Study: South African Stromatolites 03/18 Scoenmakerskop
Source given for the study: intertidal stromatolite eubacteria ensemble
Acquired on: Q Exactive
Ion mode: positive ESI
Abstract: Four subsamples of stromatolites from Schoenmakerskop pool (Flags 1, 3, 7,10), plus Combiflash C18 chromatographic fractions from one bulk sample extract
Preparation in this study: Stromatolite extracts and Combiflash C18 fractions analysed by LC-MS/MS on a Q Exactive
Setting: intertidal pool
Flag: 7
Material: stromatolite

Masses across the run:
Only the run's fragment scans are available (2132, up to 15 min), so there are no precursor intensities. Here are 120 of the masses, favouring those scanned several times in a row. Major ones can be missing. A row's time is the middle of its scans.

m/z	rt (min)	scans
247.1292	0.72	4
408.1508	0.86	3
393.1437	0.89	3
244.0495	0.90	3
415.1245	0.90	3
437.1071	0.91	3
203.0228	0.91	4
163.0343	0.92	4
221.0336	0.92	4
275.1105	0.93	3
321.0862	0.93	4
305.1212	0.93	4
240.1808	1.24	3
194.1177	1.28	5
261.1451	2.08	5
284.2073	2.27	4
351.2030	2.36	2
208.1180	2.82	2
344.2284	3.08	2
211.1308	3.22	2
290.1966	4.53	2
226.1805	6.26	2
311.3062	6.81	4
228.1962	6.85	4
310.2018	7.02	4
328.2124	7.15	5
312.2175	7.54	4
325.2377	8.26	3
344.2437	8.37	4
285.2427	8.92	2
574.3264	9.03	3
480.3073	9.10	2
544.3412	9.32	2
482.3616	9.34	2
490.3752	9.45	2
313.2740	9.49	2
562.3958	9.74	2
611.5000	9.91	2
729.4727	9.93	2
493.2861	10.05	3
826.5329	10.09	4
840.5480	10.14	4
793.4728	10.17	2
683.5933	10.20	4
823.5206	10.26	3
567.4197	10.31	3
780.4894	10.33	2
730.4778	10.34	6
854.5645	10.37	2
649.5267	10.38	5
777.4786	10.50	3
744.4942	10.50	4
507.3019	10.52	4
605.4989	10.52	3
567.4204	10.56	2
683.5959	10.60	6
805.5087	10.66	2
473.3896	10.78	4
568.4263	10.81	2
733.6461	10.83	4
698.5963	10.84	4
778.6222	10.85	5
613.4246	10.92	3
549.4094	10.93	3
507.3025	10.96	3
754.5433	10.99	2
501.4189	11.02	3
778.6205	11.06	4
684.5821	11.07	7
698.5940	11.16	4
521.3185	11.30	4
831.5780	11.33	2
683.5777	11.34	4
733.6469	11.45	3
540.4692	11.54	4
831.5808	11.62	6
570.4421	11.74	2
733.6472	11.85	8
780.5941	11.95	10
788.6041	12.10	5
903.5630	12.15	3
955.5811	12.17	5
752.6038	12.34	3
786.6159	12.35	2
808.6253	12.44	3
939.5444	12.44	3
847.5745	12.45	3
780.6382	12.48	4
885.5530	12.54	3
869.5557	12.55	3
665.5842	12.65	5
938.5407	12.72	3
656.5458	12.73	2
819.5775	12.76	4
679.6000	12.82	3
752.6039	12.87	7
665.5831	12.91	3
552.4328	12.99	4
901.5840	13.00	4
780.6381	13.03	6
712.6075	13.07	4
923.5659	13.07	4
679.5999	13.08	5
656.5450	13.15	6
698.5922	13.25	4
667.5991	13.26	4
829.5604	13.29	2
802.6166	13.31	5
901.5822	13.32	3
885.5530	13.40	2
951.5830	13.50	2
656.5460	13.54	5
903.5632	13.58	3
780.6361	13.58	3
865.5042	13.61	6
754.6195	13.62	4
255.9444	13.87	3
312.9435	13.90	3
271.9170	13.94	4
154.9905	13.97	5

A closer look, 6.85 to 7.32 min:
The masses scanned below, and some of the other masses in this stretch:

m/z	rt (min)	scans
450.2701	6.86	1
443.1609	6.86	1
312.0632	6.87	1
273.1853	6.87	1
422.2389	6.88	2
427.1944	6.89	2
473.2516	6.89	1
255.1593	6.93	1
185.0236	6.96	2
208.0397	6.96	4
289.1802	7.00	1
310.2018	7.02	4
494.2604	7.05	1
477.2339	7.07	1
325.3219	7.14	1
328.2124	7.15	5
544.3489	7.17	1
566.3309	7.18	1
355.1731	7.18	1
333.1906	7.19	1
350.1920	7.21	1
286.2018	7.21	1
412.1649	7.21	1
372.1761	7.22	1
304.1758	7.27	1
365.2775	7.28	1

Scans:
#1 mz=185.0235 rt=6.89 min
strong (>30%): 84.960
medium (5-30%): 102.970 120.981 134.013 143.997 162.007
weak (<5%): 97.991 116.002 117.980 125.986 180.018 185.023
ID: Likely calcium adduct ion: CaC5H9N2O3+.

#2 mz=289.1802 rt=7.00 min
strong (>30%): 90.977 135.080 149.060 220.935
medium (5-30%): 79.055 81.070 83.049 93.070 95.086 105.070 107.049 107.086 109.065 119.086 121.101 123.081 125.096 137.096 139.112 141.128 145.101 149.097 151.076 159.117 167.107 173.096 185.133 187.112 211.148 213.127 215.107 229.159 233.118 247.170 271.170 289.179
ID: Likely formula C18H24O3 ([M+H]+, ion C18H25O3+).
Peaks:
  289.179 = C18H25O3+ precursor
  271.170 = C18H23O2+
  247.170 = C16H23O2+
  233.118 = C14H17O3+
  229.159 = C16H21O+
  215.107 = C14H15O2+
  213.127 = C15H17O+
  211.148 = C16H19+
  187.112 = C13H15O+
  185.133 = C14H17+
  173.096 = C12H13O+
  167.107 = C10H15O2+
  159.117 = C12H15+
  151.076 = C9H11O2+
  149.097 = C10H13O+
  149.060 = C9H9O2+
  145.101 = C11H13+
  141.128 = C9H17O+
  139.112 = C9H15O+
  137.096 = C9H13O+
  135.080 = C9H11O+
  125.096 = C8H13O+
  123.081 = C8H11O+
  121.101 = C9H13+
  119.086 = C9H11+
  109.065 = C7H9O+
  107.086 = C8H11+
  107.049 = C7H7O+
  105.070 = C8H9+
  95.086 = C7H11+
  93.070 = C7H9+
  83.049 = C5H7O+
  81.070 = C6H9+
  79.055 = C6H7+

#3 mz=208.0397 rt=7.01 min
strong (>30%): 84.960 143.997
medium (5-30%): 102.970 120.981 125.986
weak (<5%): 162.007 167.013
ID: Likely calcium adduct ion: CaC7H10N3O2+.

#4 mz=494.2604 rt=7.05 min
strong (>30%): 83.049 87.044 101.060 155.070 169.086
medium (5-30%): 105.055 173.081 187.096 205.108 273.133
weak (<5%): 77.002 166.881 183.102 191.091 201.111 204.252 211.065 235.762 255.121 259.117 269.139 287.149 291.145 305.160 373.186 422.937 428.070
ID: Likely formula C22H36O11 ([M+NH4]+, ion C22H40NO11+). Class: Carboxylic acids and derivatives.
Peaks:
  305.160 = C14H25O7+
  287.149 = C14H23O6+
  273.133 = C13H21O6+
  205.108 = C9H17O5+
  191.091 = C8H15O5+
  187.096 = C9H15O4+
  173.081 = C8H13O4+
  169.086 = C9H13O3+
  155.070 = C8H11O3+
  105.055 = C4H9O3+
  101.060 = C5H9O2+
  87.044 = C4H7O2+
  83.049 = C5H7O+

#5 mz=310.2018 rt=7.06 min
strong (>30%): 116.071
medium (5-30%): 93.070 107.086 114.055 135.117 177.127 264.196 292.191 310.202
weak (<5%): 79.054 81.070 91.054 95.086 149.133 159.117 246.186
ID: The ion is C17H28NO4+. Class: Carboxylic acids and derivatives.
Peaks:
  310.202 = C17H28NO4+ precursor
  292.191 = C17H26NO3+
  264.196 = C16H26NO2+
  177.127 = C12H17O+
  149.133 = C11H17+
  135.117 = C10H15+
  116.071 = C5H10NO2+
  114.055 = C5H8NO2+
  107.086 = C8H11+
  93.070 = C7H9+
  81.070 = C6H9+

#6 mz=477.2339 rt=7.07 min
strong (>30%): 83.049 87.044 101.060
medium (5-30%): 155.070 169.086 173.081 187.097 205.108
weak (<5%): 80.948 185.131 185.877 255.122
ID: Elutes with scan 4, and together they fit one molecule, C22H36O11, as [M+NH4]+ there and [M+H]+ here. The ion is then C22H37O11+.
Peaks:
  205.108 = C9H17O5+
  187.097 = C9H15O4+
  173.081 = C8H13O4+
  169.086 = C9H13O3+
  155.070 = C8H11O3+
  101.060 = C5H9O2+
  87.044 = C4H7O2+
  83.049 = C5H7O+

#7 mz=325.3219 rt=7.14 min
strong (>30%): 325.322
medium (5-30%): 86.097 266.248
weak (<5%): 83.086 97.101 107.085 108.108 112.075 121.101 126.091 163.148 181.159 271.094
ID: The ion is C20H41N2O+.
Peaks:
  325.322 = C20H41N2O+ precursor
  266.248 = C17H32NO+
  181.159 = C12H21O+
  163.148 = C12H19+
  126.091 = C7H12NO+
  121.101 = C9H13+
  112.075 = C6H10NO+
  97.101 = C7H13+
  86.097 = C5H12N+
  83.086 = C6H11+

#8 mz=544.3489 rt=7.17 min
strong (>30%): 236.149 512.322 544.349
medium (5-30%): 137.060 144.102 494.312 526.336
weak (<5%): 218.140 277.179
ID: Level 4: C28H49NO9 | [M+H]+.
Peaks:
  544.349 = C28H50NO9+ precursor
  526.336 = C28H48NO8+
  512.322 = C27H46NO8+
  494.312 = C27H44NO7+
  236.149 = C10H22NO5+
  144.102 = C7H14NO2+
  137.060 = C8H9O2+

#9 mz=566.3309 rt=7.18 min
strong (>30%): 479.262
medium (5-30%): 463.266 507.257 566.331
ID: Appears at about the same time as scan 8, and together they fit one molecule, C28H49NO9, as [M+H]+ there and [M+Na]+ here. From this scan alone: Precursor loses C3H9N to 507.257. Candidate ion formulas, none certain: C28H49NNaO9+ 0.20. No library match.

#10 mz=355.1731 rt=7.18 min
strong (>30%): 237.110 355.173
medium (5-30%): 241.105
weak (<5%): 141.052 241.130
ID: Likely formula C16H28O7 ([M+Na]+, ion C16H28NaO7+).
Peaks:
  355.173 = C16H28NaO7+ precursor
  241.105 = C10H18NaO5+
  237.110 = C11H18NaO4+
  141.052 = C5H10NaO3+

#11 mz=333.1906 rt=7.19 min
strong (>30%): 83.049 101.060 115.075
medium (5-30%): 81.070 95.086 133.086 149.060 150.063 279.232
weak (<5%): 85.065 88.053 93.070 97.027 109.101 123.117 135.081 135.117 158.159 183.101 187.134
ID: Appears at about the same time as scan 10, and the two masses fit one molecule, C16H28O7, as [M+Na]+ there and [M+H]+ here. That would make the ion C16H29O7+.
Peaks:
  149.060 = C9H9O2+
  133.086 = C6H13O3+
  115.075 = C6H11O2+
  109.101 = C8H13+
  101.060 = C5H9O2+
  95.086 = C7H11+
  93.070 = C7H9+
  83.049 = C5H7O+
  81.070 = C6H9+

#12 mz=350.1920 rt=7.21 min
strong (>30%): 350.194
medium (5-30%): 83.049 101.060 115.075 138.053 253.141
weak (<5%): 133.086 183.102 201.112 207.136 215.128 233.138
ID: Fragments with one fitting formula: 133.086 C6H13O3+, 115.075 C6H11O2+, 101.060 C5H9O2+, 83.049 C5H7O+. No formula scored well. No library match.

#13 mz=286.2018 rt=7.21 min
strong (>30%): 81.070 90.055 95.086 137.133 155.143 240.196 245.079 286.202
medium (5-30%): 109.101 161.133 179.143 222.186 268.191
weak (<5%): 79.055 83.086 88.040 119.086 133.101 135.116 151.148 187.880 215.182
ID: The ion is C15H28NO4+.
Peaks:
  286.202 = C15H28NO4+ precursor
  268.191 = C15H26NO3+
  240.196 = C14H26NO2+
  222.186 = C14H24NO+
  179.143 = C12H19O+
  161.133 = C12H17+
  155.143 = C10H19O+
  151.148 = C11H19+
  137.133 = C10H17+
  109.101 = C8H13+
  95.086 = C7H11+
  90.055 = C3H8NO2+
  81.070 = C6H9+

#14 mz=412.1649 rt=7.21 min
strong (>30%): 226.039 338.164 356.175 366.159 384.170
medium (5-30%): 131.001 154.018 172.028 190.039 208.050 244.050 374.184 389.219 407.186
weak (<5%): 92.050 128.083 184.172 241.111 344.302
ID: Precursor loses CO to 384.170, CH2O2 to 366.159, C2H2O3 to 338.164. No formula scored well. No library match.

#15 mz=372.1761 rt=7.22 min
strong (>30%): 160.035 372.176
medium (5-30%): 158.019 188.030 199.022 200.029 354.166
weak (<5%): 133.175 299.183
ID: Precursor loses H2O to 354.166. Candidate ion formulas, none certain: C18H31NO3PS+ 0.50. The first would be C18H30NO3PS as [M+H]+. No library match.

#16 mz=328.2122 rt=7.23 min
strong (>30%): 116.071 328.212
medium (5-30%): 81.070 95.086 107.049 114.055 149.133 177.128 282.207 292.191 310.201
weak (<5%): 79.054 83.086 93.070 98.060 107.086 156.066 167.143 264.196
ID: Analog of 3-hydroxyundecanoyl proline (CCCCCCCCC(O)CC(=O)N1CCCC1C(=O)O); mass difference +27.9949, +CO. Ion C17H30NO5+, neutral C17H29NO5. The link is tentative.
Peaks:
  328.212 = C17H30NO5+ precursor
  310.201 = C17H28NO4+
  282.207 = C16H28NO3+
  264.196 = C16H26NO2+
  177.128 = C12H17O+
  167.143 = C11H19O+
  149.133 = C11H17+
  116.071 = C5H10NO2+
  114.055 = C5H8NO2+
  107.086 = C8H11+
  107.049 = C7H7O+
  98.060 = C5H8NO+
  95.086 = C7H11+
  93.070 = C7H9+
  83.086 = C6H11+
  81.070 = C6H9+
  79.054 = C6H7+

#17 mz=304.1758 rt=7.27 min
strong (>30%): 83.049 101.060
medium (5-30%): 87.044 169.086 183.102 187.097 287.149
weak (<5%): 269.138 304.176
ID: The ion is C14H26NO6+.
Peaks:
  304.176 = C14H26NO6+ precursor
  287.149 = C14H23O6+
  187.097 = C9H15O4+
  183.102 = C10H15O3+
  169.086 = C9H13O3+
  101.060 = C5H9O2+
  87.044 = C4H7O2+
  83.049 = C5H7O+

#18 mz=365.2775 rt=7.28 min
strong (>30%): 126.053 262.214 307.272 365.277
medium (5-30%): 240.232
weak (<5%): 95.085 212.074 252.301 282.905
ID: [M+Na]+ of C19H38N2O3: Lauramidopropyl betaine, CCCCCCCCCCCC(=O)NCCC[N+](C)(C)CC(=O)[O-], or an isomer much like it. Class: Carboxylic acids and derivatives.
Peaks:
  365.277 = C19H38N2NaO3+ precursor
  307.272 = C17H36N2NaO+
  262.214 = C15H29NNaO+
  240.232 = C15H30NO+
  126.053 = C4H9NNaO2+
Chance of each structure for C19H38N2O3 [M+Na]+:
  Lauramidopropyl betaine, CCCCCCCCCCCC(=O)NCCC[N+](C)(C)CC(=O)[O-], p=0.47
  something else, p=0.53

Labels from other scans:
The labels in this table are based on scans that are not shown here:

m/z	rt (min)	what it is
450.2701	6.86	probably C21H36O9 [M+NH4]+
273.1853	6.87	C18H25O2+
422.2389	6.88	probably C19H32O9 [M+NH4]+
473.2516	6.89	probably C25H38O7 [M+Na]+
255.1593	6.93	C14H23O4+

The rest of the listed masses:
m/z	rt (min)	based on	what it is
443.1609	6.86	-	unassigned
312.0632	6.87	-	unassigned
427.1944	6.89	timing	probably [M+Na]+ of the molecule that gives 422.2389 (C19H32O9)
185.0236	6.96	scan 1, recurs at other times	probably a calcium adduct ion (perhaps background, or a peak's tail)
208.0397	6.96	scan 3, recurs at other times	probably a calcium adduct ion (perhaps background, or a peak's tail)
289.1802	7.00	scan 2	probably C18H24O3 [M+H]+
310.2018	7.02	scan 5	C17H28NO4+
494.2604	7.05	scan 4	probably C22H36O11 [M+NH4]+
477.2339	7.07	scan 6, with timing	probably [M+H]+ of the molecule that gives 494.2604 (C22H36O11)
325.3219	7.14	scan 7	C20H41N2O+
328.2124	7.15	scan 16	C17H30NO5+
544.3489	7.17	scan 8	probably C28H49NO9 [M+H]+
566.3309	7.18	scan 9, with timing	probably [M+Na]+ of the molecule that gives 544.3489 (C28H49NO9)
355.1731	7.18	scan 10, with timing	probably [M+Na]+ of the molecule that gives 333.1906 (C16H28O7)
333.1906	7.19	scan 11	probably C16H28O7 [M+H]+
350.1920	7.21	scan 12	unassigned
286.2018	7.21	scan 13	C15H28NO4+
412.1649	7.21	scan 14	unassigned
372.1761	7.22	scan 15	unassigned
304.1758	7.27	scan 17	C14H26NO6+
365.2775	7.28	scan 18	Lauramidopropyl betaine or an isomer, C19H38N2O3 [M+Na]+, usually a lab contaminant

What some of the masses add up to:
- At 6.88 min, 2 masses probably come from one molecule, C19H32O9: 422.2389 [M+NH4]+ and 427.1944 [M+Na]+.
- At 7.05 min, 2 masses probably come from one molecule, C22H36O11: 494.2604 [M+NH4]+ and 477.2339 [M+H]+.
- At 7.17 min, 2 masses probably come from one molecule, C28H49NO9: 544.3489 [M+H]+ and 566.3309 [M+Na]+.
- At 7.19 min, 2 masses probably come from one molecule, C16H28O7: 333.1906 [M+H]+ and 355.1731 [M+Na]+.